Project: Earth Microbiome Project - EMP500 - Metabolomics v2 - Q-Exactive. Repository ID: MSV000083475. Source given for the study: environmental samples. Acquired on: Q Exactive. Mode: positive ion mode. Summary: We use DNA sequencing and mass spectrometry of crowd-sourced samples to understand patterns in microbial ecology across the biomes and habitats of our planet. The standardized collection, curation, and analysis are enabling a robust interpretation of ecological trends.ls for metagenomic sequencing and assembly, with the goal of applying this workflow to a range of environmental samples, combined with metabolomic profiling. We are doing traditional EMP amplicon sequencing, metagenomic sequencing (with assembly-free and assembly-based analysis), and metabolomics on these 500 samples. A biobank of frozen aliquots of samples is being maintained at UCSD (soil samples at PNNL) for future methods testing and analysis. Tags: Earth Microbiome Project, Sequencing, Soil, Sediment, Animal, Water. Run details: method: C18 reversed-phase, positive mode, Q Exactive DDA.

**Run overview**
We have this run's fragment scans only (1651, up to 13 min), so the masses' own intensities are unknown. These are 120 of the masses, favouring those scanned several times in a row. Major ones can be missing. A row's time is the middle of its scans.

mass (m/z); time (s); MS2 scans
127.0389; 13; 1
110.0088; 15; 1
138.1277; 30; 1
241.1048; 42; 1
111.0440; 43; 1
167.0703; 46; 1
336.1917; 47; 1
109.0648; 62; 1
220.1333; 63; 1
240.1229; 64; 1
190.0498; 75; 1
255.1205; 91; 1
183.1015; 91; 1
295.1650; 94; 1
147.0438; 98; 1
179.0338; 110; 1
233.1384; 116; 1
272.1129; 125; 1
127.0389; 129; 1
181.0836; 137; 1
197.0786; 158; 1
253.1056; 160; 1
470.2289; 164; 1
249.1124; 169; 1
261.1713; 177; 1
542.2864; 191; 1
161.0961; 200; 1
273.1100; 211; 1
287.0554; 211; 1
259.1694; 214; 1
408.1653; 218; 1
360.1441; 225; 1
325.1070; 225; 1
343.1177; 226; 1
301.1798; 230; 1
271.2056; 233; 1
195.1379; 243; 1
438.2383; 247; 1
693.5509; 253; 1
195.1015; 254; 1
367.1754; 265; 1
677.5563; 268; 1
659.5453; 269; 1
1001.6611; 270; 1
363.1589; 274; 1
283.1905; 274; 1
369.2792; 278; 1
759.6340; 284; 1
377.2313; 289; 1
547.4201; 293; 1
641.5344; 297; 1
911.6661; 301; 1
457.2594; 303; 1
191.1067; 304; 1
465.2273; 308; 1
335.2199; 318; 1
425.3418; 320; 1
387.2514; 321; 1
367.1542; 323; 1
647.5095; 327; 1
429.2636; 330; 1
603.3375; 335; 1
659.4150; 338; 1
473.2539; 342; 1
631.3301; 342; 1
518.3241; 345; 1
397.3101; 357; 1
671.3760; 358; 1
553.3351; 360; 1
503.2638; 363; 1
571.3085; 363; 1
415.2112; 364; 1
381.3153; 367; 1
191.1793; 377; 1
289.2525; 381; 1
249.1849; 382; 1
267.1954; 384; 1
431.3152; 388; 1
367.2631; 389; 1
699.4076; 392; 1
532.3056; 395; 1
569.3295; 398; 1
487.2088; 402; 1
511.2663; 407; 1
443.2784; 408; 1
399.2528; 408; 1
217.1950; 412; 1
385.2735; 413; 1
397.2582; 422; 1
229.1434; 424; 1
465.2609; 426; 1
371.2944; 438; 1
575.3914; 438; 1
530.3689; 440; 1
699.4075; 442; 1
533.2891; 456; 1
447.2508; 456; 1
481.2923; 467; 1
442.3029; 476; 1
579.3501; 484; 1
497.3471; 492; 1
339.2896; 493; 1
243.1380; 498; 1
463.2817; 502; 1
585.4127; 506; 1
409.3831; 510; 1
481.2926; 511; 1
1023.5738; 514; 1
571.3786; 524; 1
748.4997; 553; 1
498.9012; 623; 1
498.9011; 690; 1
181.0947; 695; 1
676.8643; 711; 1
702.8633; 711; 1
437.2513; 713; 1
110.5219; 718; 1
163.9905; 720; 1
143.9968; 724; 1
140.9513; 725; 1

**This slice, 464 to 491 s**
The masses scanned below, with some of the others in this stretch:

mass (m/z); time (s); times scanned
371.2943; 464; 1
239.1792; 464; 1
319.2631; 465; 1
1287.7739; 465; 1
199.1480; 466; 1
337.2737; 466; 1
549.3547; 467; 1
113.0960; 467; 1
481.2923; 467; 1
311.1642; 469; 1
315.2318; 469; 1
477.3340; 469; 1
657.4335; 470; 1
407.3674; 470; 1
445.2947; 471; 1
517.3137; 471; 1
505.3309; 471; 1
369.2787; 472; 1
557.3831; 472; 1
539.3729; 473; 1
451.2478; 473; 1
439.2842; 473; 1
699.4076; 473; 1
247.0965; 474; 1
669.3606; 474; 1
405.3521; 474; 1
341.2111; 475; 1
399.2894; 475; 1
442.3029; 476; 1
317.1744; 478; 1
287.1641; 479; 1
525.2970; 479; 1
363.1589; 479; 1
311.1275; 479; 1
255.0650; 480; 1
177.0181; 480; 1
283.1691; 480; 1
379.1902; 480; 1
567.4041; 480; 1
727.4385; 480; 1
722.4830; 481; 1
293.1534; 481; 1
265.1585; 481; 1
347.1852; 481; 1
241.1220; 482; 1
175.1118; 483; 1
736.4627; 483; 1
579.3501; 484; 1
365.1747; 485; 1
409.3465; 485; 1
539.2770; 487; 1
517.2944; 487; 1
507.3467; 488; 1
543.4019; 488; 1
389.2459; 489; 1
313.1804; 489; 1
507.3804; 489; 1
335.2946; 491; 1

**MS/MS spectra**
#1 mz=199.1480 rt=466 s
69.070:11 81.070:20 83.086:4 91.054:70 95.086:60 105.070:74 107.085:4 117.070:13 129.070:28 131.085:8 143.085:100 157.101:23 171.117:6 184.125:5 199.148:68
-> Ion formula C15H19+; adduct and structure open.
Peaks:
m/z 199.148 C15H19+ precursor
m/z 171.117 C13H15+ (loss of C2H4)
m/z 157.101 C12H13+ (loss of C3H6)
m/z 143.085 C11H11+ (loss of C4H8)
m/z 131.085 C10H11+ (loss of C5H8)
m/z 129.070 C10H9+ (loss of C5H10)
m/z 117.070 C9H9+ (loss of C6H10)
m/z 107.085 C8H11+ (loss of C7H8)
m/z 105.070 C8H9+ (loss of C7H10)
m/z 95.086 C7H11+
m/z 91.054 C7H7+
m/z 83.086 C6H11+
m/z 81.070 C6H9+
m/z 69.070 C5H9+

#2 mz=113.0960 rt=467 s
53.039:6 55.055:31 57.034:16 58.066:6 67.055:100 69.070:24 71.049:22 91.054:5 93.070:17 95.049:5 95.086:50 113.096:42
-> Ion formula C7H13O+; adduct and structure open.
Peaks:
m/z 113.096 C7H13O+ precursor
m/z 95.086 C7H11+ (loss of H2O)
m/z 71.049 C4H7O+ (loss of C3H6)
m/z 69.070 C5H9+ (loss of C2H4O)
m/z 67.055 C5H7+ (loss of C2H6O)
m/z 57.034 C3H5O+ (loss of C4H8)
m/z 55.055 C4H7+ (loss of C3H6O)
m/z 53.039 C4H5+ (loss of C3H8O)

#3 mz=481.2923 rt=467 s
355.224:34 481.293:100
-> C28H42NaO5+; most likely C28H42O5 as [M+Na]+. No structure assigned.
Peaks:
m/z 481.293 C28H42NaO5+ precursor
m/z 355.224 C21H32NaO3+

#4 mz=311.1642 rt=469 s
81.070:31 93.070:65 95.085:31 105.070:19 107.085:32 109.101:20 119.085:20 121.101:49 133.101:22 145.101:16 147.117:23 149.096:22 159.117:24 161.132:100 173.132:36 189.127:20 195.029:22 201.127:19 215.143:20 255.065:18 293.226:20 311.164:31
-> Ion formula C20H23O3+; adduct and structure open.
Peaks:
m/z 311.164 C20H23O3+ precursor
m/z 215.143 C15H19O+ (loss of C5H4O2)
m/z 201.127 C14H17O+
m/z 189.127 C13H17O+
m/z 173.132 C13H17+
m/z 161.132 C12H17+
m/z 149.096 C10H13O+
m/z 147.117 C11H15+
m/z 119.085 C9H11+
m/z 109.101 C8H13+
m/z 107.085 C8H11+
m/z 105.070 C8H9+
m/z 95.085 C7H11+
m/z 93.070 C7H9+
m/z 81.070 C6H9+

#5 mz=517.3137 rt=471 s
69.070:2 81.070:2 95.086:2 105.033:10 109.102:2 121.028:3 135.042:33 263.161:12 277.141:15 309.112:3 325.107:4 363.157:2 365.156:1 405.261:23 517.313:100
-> Candidate ion formulas, none certain: C28H46NaO7+ 0.31. Small ions: 109.102 C8H13+, 95.086 C7H11+, 69.070 C5H9+.

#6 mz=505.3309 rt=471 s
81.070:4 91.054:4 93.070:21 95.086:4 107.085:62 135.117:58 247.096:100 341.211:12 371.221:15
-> Candidate ion formulas, none certain: C33H45O4+ 0.85. Under C33H45O4+: fragment formulas: 371.221 C23H31O4+, 341.211 C22H29O3+, 247.096 C14H15O4+, 107.085 C8H11+, 95.086 C7H11+, 93.070 C7H9+, 91.054 C7H7+, 81.070 C6H9+.

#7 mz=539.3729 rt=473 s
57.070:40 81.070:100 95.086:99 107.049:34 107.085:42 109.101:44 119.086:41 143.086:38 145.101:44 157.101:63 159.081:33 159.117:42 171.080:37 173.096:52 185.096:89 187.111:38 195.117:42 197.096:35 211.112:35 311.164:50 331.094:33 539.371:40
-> Ion formula probably C34H51O5+.
Peaks:
m/z 539.371 C34H51O5+ precursor
m/z 311.164 C20H23O3+
m/z 211.112 C15H15O+
m/z 197.096 C14H13O+
m/z 195.117 C15H15+
m/z 187.111 C13H15O+
m/z 185.096 C13H13O+
m/z 173.096 C12H13O+
m/z 171.080 C12H11O+
m/z 159.081 C11H11O+
m/z 157.101 C12H13+
m/z 143.086 C11H11+
m/z 119.086 C9H11+
m/z 109.101 C8H13+
m/z 107.085 C8H11+
m/z 107.049 C7H7O+
m/z 95.086 C7H11+
m/z 81.070 C6H9+
m/z 57.070 C4H9+
Possible structures (probability):
0.04 CCCCCCCCCCCCCC(=O)OC12CC(C)C34OC35C=C(C)C(=O)C5(O)CC(CO)=CC4C1C2(C)C as [M+H-H2O]+
0.04 CCCCCCCCCCCCCC(=O)OC12CC(C)C3(O)C(C=C(CO)CC4(O)C(=O)C(C)=CC43O)C1C2(C)C as [M+H-2H2O]+
0.03 C=C(C)C12CC(C)C34OC(CCCCCCCCCCCCC)(OC1C3C=C(CO)CC1(O)C(=O)C(C)=CC14)O2 as [M+H-H2O]+
0.89 not listed

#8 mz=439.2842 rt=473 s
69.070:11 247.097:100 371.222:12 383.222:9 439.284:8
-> C28H39O4+; most likely C28H38O4 as [M+H]+. No structure assigned.
Peaks:
m/z 439.284 C28H39O4+ precursor
m/z 383.222 C24H31O4+ (loss of C4H8)
m/z 371.222 C23H31O4+ (loss of C5H8)
m/z 247.097 C14H15O4+
m/z 69.070 C5H9+

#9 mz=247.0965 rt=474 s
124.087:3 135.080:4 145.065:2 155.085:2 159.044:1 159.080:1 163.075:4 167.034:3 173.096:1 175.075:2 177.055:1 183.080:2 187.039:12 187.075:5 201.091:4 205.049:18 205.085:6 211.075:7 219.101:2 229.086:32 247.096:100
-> Ion formula C14H15O4+; adduct and structure open.
Peaks:
m/z 247.096 C14H15O4+ precursor
m/z 229.086 C14H13O3+ (loss of H2O)
m/z 219.101 C13H15O3+ (loss of CO)
m/z 211.075 C14H11O2+ (loss of 2 H2O)
m/z 205.085 C12H13O3+ (loss of C2H2O)
m/z 205.049 C11H9O4+ (loss of C3H6)
m/z 201.091 C13H13O2+ (loss of CH2O2)
m/z 187.075 C12H11O2+ (loss of C2H4O2)
m/z 187.039 C11H7O3+ (loss of C3H8O)
m/z 183.080 C13H11O+ (loss of CH2O2 + H2O)
m/z 177.055 C10H9O3+ (loss of C4H6O)
m/z 175.075 C11H11O2+ (loss of C3H4O2)
m/z 173.096 C12H13O+ (loss of C2H2O3)
m/z 167.034 C8H7O4+ (loss of C6H8)
m/z 163.075 C10H11O2+ (loss of C4H4O2)
m/z 159.080 C11H11O+ (loss of C3H4O3)
m/z 159.044 C10H7O2+ (loss of C4H8O2)
m/z 155.085 C12H11+ (loss of C2H4O4)
m/z 145.065 C10H9O+
m/z 135.080 C9H11O+

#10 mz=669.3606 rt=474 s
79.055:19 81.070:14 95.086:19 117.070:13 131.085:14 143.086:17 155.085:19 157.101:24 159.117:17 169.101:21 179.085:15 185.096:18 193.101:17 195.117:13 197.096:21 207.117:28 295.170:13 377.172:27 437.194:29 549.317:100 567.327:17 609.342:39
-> Ion formula probably C36H54NaO10+.
Peaks:
m/z 549.317 C32H46NaO6+
m/z 437.194 C24H30NaO6+
m/z 377.172 C22H26NaO4+
m/z 295.170 C20H23O2+
m/z 207.117 C16H15+
m/z 197.096 C14H13O+
m/z 195.117 C15H15+
m/z 193.101 C15H13+
m/z 185.096 C13H13O+
m/z 179.085 C14H11+
m/z 169.101 C13H13+
m/z 157.101 C12H13+
m/z 155.085 C12H11+
m/z 143.086 C11H11+
m/z 131.085 C10H11+
m/z 117.070 C9H9+
m/z 95.086 C7H11+
m/z 81.070 C6H9+
m/z 79.055 C6H7+

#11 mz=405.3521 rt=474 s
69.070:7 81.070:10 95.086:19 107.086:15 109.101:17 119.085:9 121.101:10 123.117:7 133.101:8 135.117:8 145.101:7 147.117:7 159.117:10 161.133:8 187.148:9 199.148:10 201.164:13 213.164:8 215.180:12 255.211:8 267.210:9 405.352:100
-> Ion formula C30H45+; adduct and structure open.
Peaks:
m/z 405.352 C30H45+ precursor
m/z 267.210 C20H27+
m/z 255.211 C19H27+
m/z 215.180 C16H23+
m/z 213.164 C16H21+
m/z 201.164 C15H21+
m/z 199.148 C15H19+
m/z 187.148 C14H19+
m/z 161.133 C12H17+
m/z 147.117 C11H15+
m/z 123.117 C9H15+
m/z 119.085 C9H11+
m/z 109.101 C8H13+
m/z 107.086 C8H11+
m/z 95.086 C7H11+
m/z 81.070 C6H9+
m/z 69.070 C5H9+

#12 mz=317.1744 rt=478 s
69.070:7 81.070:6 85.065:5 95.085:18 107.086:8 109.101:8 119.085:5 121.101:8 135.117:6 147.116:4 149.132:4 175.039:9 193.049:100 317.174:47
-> Ion formula C19H25O4+; adduct and structure open. A better scan would help confirm this.
Peaks:
m/z 317.174 C19H25O4+ precursor
m/z 193.049 C10H9O4+
m/z 175.039 C10H7O3+
m/z 149.132 C11H17+
m/z 147.116 C11H15+
m/z 119.085 C9H11+
m/z 109.101 C8H13+
m/z 107.086 C8H11+
m/z 95.085 C7H11+
m/z 85.065 C5H9O+
m/z 81.070 C6H9+
m/z 69.070 C5H9+

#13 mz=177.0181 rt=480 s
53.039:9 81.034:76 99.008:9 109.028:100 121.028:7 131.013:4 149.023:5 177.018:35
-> Ion formula C9H5O4+; adduct and structure open.
Peaks:
m/z 177.018 C9H5O4+ precursor
m/z 149.023 C8H5O3+ (loss of CO)
m/z 121.028 C7H5O2+ (loss of C2O2)

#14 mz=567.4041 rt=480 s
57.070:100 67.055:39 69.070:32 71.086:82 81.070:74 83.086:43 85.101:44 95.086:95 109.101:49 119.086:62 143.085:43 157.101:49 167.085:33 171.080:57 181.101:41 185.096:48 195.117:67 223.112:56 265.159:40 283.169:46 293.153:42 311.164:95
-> Ion formula C36H55O5+; adduct and structure open.
Peaks:
m/z 311.164 C20H23O3+
m/z 293.153 C20H21O2+
m/z 283.169 C19H23O2+
m/z 265.159 C19H21O+
m/z 223.112 C16H15O+
m/z 195.117 C15H15+
m/z 185.096 C13H13O+
m/z 181.101 C14H13+
m/z 171.080 C12H11O+
m/z 167.085 C13H11+
m/z 157.101 C12H13+
m/z 143.085 C11H11+
m/z 119.086 C9H11+
m/z 109.101 C8H13+
m/z 95.086 C7H11+
m/z 85.101 C6H13+
m/z 83.086 C6H11+
m/z 81.070 C6H9+
m/z 71.086 C5H11+
m/z 69.070 C5H9+
m/z 67.055 C5H7+
m/z 57.070 C4H9+

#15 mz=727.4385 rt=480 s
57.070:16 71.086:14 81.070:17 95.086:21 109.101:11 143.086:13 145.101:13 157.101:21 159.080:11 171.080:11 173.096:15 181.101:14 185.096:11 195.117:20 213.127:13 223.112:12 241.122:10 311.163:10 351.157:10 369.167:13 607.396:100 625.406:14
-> Tentatively C=CC(=CCC1(C)C(C)C(O)C(OC(=O)CCCCCCCCCCCCCCC)C23C(=CC(O)CC12)C(OC(C)=O)OC3OC(C)=O)CO or a related isomer (C40H64O10, [M+Na]+).
Peaks:
m/z 625.406 C36H58NaO7+
m/z 607.396 C36H56NaO6+
m/z 369.167 C20H26NaO5+
m/z 351.157 C20H24NaO4+
m/z 311.163 C20H23O3+
m/z 241.122 C16H17O2+
m/z 223.112 C16H15O+
m/z 213.127 C15H17O+
m/z 195.117 C15H15+
m/z 185.096 C13H13O+
m/z 181.101 C14H13+
m/z 173.096 C12H13O+
m/z 171.080 C12H11O+
m/z 159.080 C11H11O+
m/z 157.101 C12H13+
m/z 143.086 C11H11+
m/z 109.101 C8H13+
m/z 95.086 C7H11+
m/z 81.070 C6H9+
m/z 71.086 C5H11+
m/z 57.070 C4H9+
Possible structures for C40H64O10 [M+Na]+ (probability):
0.17 C=CC(=CCC1(C)C(C)C(O)C(OC(=O)CCCCCCCCCCCCCCC)C23C(=CC(O)CC12)C(OC(C)=O)OC3OC(C)=O)CO
0.16 C=CC(=CCC1(C)C(C)C(OC(=O)CCCCCCCCCCCCCCC)C(O)C23C(=CC(O)CC12)C(OC(C)=O)OC3OC(C)=O)CO
0.67 not listed

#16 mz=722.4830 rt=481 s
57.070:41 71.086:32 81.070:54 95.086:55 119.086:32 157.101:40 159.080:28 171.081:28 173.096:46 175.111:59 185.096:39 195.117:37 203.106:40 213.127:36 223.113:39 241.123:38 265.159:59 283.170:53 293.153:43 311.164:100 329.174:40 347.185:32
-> Comes out with scan 15, and the two masses fit one molecule, C40H64O10, as [M+Na]+ there and [M+NH4]+ here. That would make the ion C40H68NO10+.
Peaks:
m/z 347.185 C20H27O5+
m/z 329.174 C20H25O4+
m/z 311.164 C20H23O3+
m/z 293.153 C20H21O2+
m/z 283.170 C19H23O2+
m/z 265.159 C19H21O+
m/z 241.123 C16H17O2+
m/z 223.113 C16H15O+
m/z 213.127 C15H17O+
m/z 203.106 C13H15O2+
m/z 195.117 C15H15+
m/z 185.096 C13H13O+
m/z 175.111 C12H15O+
m/z 173.096 C12H13O+
m/z 171.081 C12H11O+
m/z 159.080 C11H11O+
m/z 157.101 C12H13+
m/z 119.086 C9H11+
m/z 95.086 C7H11+
m/z 81.070 C6H9+
m/z 71.086 C5H11+
m/z 57.070 C4H9+

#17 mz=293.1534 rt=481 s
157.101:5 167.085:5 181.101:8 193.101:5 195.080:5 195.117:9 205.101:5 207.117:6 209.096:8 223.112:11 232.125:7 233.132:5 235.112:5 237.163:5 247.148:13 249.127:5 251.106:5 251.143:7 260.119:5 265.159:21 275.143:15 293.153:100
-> Ion formula C20H21O2+; adduct and structure open.
Peaks:
m/z 293.153 C20H21O2+ precursor
m/z 275.143 C20H19O+ (loss of H2O)
m/z 265.159 C19H21O+ (loss of CO)
m/z 260.119 C19H16O+•
m/z 251.143 C18H19O+ (loss of C2H2O)
m/z 251.106 C17H15O2+ (loss of C3H6)
m/z 249.127 C18H17O+ (loss of C2H4O)
m/z 247.148 C19H19+ (loss of CH2O2)
m/z 237.163 C18H21+ (loss of C2O2)
m/z 235.112 C17H15O+ (loss of C3H6O)
m/z 233.132 C18H17+ (loss of C2H4O2)
m/z 232.125 C18H16+•
m/z 223.112 C16H15O+ (loss of C4H6O)
m/z 209.096 C15H13O+ (loss of C5H8O)
m/z 207.117 C16H15+ (loss of C4H6O2)
m/z 205.101 C16H13+ (loss of C4H8O2)
m/z 195.117 C15H15+ (loss of C5H6O2)
m/z 195.080 C14H11O+ (loss of C6H10O)
m/z 193.101 C15H13+
m/z 181.101 C14H13+
m/z 167.085 C13H11+
m/z 157.101 C12H13+

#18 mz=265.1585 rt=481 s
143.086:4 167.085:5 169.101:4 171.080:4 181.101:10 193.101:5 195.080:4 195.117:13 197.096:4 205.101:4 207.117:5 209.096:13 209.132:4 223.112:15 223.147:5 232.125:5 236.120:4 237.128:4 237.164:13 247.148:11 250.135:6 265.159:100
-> Ion formula C19H21O+; adduct and structure open.
Peaks:
m/z 265.159 C19H21O+ precursor
m/z 250.135 C18H18O+•
m/z 247.148 C19H19+ (loss of H2O)
m/z 237.164 C18H21+ (loss of CO)
m/z 237.128 C17H17O+ (loss of C2H4)
m/z 236.120 C17H16O+•
m/z 232.125 C18H16+•
m/z 223.112 C16H15O+ (loss of C3H6)
m/z 209.132 C16H17+ (loss of C3H4O)
m/z 209.096 C15H13O+ (loss of C4H8)
m/z 207.117 C16H15+ (loss of C3H6O)
m/z 205.101 C16H13+ (loss of C3H8O)
m/z 197.096 C14H13O+ (loss of C5H8)
m/z 195.117 C15H15+ (loss of C4H6O)
m/z 195.080 C14H11O+ (loss of C5H10)
m/z 193.101 C15H13+ (loss of C4H8O)
m/z 181.101 C14H13+ (loss of C5H8O)
m/z 171.080 C12H11O+ (loss of C7H10)
m/z 169.101 C13H13+ (loss of C6H8O)
m/z 167.085 C13H11+ (loss of C6H10O)
m/z 143.086 C11H11+

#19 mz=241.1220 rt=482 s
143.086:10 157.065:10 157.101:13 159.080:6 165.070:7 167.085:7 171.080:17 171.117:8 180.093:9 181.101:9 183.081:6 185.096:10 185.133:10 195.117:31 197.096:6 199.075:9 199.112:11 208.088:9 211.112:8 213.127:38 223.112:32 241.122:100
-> Ion formula C16H17O2+; adduct and structure open.
Peaks:
m/z 241.122 C16H17O2+ precursor
m/z 223.112 C16H15O+ (loss of H2O)
m/z 213.127 C15H17O+ (loss of CO)
m/z 211.112 C15H15O+ (loss of CH2O)
m/z 208.088 C15H12O+•
m/z 199.112 C14H15O+ (loss of C2H2O)
m/z 199.075 C13H11O2+ (loss of C3H6)
m/z 197.096 C14H13O+ (loss of C2H4O)
m/z 195.117 C15H15+ (loss of CH2O2)
m/z 185.133 C14H17+ (loss of C2O2)
m/z 185.096 C13H13O+ (loss of C3H4O)
m/z 183.081 C13H11O+ (loss of C3H6O)
m/z 181.101 C14H13+ (loss of C2H4O2)
m/z 180.093 C14H12+•
m/z 171.117 C13H15+ (loss of C3H2O2)
m/z 171.080 C12H11O+ (loss of C4H6O)
m/z 167.085 C13H11+ (loss of C3H6O2)
m/z 165.070 C13H9+ (loss of C3H8O2)
m/z 159.080 C11H11O+ (loss of C5H6O)
m/z 157.101 C12H13+ (loss of C4H4O2)
m/z 157.065 C11H9O+ (loss of C5H8O)
m/z 143.086 C11H11+ (loss of C5H6O2)

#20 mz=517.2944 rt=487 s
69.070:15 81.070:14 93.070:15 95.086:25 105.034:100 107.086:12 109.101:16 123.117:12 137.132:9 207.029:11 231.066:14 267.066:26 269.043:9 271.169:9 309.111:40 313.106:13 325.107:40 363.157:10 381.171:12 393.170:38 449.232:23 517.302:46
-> C33H41O5+; most likely C33H40O5 as [M+H]+. No structure assigned.
Peaks:
m/z 449.232 C28H33O5+ (loss of C5H8)
m/z 393.170 C24H25O5+
m/z 325.107 C19H17O5+
m/z 271.169 C18H23O2+
m/z 269.043 C15H9O5+
m/z 267.066 C16H11O4+
m/z 231.066 C13H11O4+
m/z 207.029 C10H7O5+
m/z 137.132 C10H17+
m/z 123.117 C9H15+
m/z 109.101 C8H13+
m/z 107.086 C8H11+
m/z 105.034 C7H5O+
m/z 95.086 C7H11+
m/z 93.070 C7H9+
m/z 81.070 C6H9+
m/z 69.070 C5H9+

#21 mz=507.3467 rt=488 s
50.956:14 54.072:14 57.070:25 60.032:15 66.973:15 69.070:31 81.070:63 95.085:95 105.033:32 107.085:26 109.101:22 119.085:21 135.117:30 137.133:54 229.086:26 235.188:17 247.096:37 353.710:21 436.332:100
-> Ion formula probably C33H47O4+.
Peaks:
m/z 436.332 C30H44O2+•
m/z 247.096 C14H15O4+
m/z 229.086 C14H13O3+
m/z 137.133 C10H17+
m/z 119.085 C9H11+
m/z 109.101 C8H13+
m/z 107.085 C8H11+
m/z 105.033 C7H5O+
m/z 95.085 C7H11+
m/z 81.070 C6H9+
m/z 69.070 C5H9+
m/z 57.070 C4H9+

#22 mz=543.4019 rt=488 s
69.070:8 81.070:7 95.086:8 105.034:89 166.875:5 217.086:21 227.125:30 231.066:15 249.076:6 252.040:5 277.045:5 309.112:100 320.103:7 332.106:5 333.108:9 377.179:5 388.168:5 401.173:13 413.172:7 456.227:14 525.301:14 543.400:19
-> Small ions: 95.086 C7H11+, 81.070 C6H9+, 69.070 C5H9+.

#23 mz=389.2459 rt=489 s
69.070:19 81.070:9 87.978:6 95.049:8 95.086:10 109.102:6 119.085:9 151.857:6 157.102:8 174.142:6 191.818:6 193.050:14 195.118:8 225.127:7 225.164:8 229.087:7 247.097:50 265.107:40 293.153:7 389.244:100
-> Ion formula probably C25H34NaO2+. This ion alone may not settle the call.

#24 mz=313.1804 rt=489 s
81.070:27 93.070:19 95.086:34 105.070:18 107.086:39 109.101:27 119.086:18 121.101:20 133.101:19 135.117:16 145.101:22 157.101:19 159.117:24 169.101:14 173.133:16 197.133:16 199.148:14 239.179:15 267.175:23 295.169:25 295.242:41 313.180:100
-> Ion formula C20H25O3+; adduct and structure open.
Peaks:
m/z 313.180 C20H25O3+ precursor
m/z 295.169 C20H23O2+ (loss of H2O)
m/z 267.175 C19H23O+ (loss of CH2O2)
m/z 239.179 C18H23+ (loss of C2H2O3)
m/z 199.148 C15H19+
m/z 197.133 C15H17+
m/z 173.133 C13H17+
m/z 169.101 C13H13+
m/z 157.101 C12H13+
m/z 119.086 C9H11+
m/z 109.101 C8H13+
m/z 107.086 C8H11+
m/z 105.070 C8H9+
m/z 95.086 C7H11+
m/z 93.070 C7H9+
m/z 81.070 C6H9+

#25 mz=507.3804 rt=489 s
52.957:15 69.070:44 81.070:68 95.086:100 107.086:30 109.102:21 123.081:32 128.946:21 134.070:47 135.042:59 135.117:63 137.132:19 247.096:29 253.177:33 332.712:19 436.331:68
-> Small ions: 137.132 C10H17+, 123.081 C8H11O+, 107.086 C8H11+, 95.086 C7H11+, 81.070 C6H9+, 69.070 C5H9+.

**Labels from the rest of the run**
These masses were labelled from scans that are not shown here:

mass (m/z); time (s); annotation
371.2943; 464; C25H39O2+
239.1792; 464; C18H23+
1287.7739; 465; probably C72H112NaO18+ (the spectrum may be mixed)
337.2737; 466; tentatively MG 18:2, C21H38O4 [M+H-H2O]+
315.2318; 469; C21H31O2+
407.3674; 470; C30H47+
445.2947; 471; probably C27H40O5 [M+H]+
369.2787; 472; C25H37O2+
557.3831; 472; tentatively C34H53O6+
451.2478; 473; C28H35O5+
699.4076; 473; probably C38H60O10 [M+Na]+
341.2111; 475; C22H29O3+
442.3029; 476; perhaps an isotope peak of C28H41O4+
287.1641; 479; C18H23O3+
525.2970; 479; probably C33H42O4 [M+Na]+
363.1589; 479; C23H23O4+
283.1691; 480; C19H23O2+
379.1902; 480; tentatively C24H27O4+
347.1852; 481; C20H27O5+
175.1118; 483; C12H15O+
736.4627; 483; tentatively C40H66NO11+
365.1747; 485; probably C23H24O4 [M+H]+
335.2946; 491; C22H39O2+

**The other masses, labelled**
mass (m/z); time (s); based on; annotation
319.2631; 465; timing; probably [M+H-2H2O]+ of the molecule that gives 337.2737 (tentatively MG 18:2)
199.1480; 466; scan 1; C15H19+
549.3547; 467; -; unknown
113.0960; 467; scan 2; C7H13O+
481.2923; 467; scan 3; probably C28H42O5 [M+Na]+
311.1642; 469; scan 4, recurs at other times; C20H23O3+ (perhaps background, or a peak's tail)
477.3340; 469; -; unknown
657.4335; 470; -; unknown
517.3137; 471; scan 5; unknown
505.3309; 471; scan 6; unknown
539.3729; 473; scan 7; tentatively C34H51O5+
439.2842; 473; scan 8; probably C28H38O4 [M+H]+
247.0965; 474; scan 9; C14H15O4+
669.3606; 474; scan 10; tentatively C36H54NaO10+
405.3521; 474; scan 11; C30H45+
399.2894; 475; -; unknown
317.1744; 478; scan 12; probably C19H25O4+
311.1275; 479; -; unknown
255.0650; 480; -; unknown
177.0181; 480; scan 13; C9H5O4+
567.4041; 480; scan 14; C36H55O5+
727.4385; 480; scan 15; tentatively C=CC(=CCC1(C)C(C)C(O)C(OC(=O)CCCCCCCCCCCCCCC)C23C(=CC(O)CC12)C(OC(C)=O)OC3OC(C)=O)CO or an isomer, C40H64O10 [M+Na]+
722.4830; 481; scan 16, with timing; probably [M+NH4]+ of the molecule that gives 727.4385 (C40H64O10)
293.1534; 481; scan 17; C20H21O2+
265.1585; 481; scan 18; C19H21O+
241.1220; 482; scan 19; C16H17O2+
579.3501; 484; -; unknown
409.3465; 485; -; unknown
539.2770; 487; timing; probably [M+Na]+ of the molecule that gives 517.2944 (C33H40O5)
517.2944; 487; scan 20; probably C33H40O5 [M+H]+
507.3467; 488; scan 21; tentatively C33H47O4+
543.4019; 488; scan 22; unknown
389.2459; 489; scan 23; tentatively C25H34NaO2+
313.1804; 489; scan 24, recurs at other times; C20H25O3+ (perhaps background, or a peak's tail)
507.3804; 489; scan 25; unknown

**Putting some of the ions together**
- At 466 s, 2 masses probably come from one molecule, tentatively MG 18:2 (C21H38O4): 337.2737 [M+H-H2O]+ and 319.2631 [M+H-2H2O]+.
- At 480 s, 2 masses probably come from one molecule, tentatively C=CC(=CCC1(C)C(C)C(O)C(OC(=O)CCCCCCCCCCCCCCC)C23C(=CC(O)CC12)C(OC(C)=O)OC3OC(C)=O)CO or an isomer (C40H64O10): 727.4385 [M+Na]+ and 722.4830 [M+NH4]+.
- At 487 s, 2 masses probably come from one molecule, C33H40O5: 517.2944 [M+H]+ and 539.2770 [M+Na]+.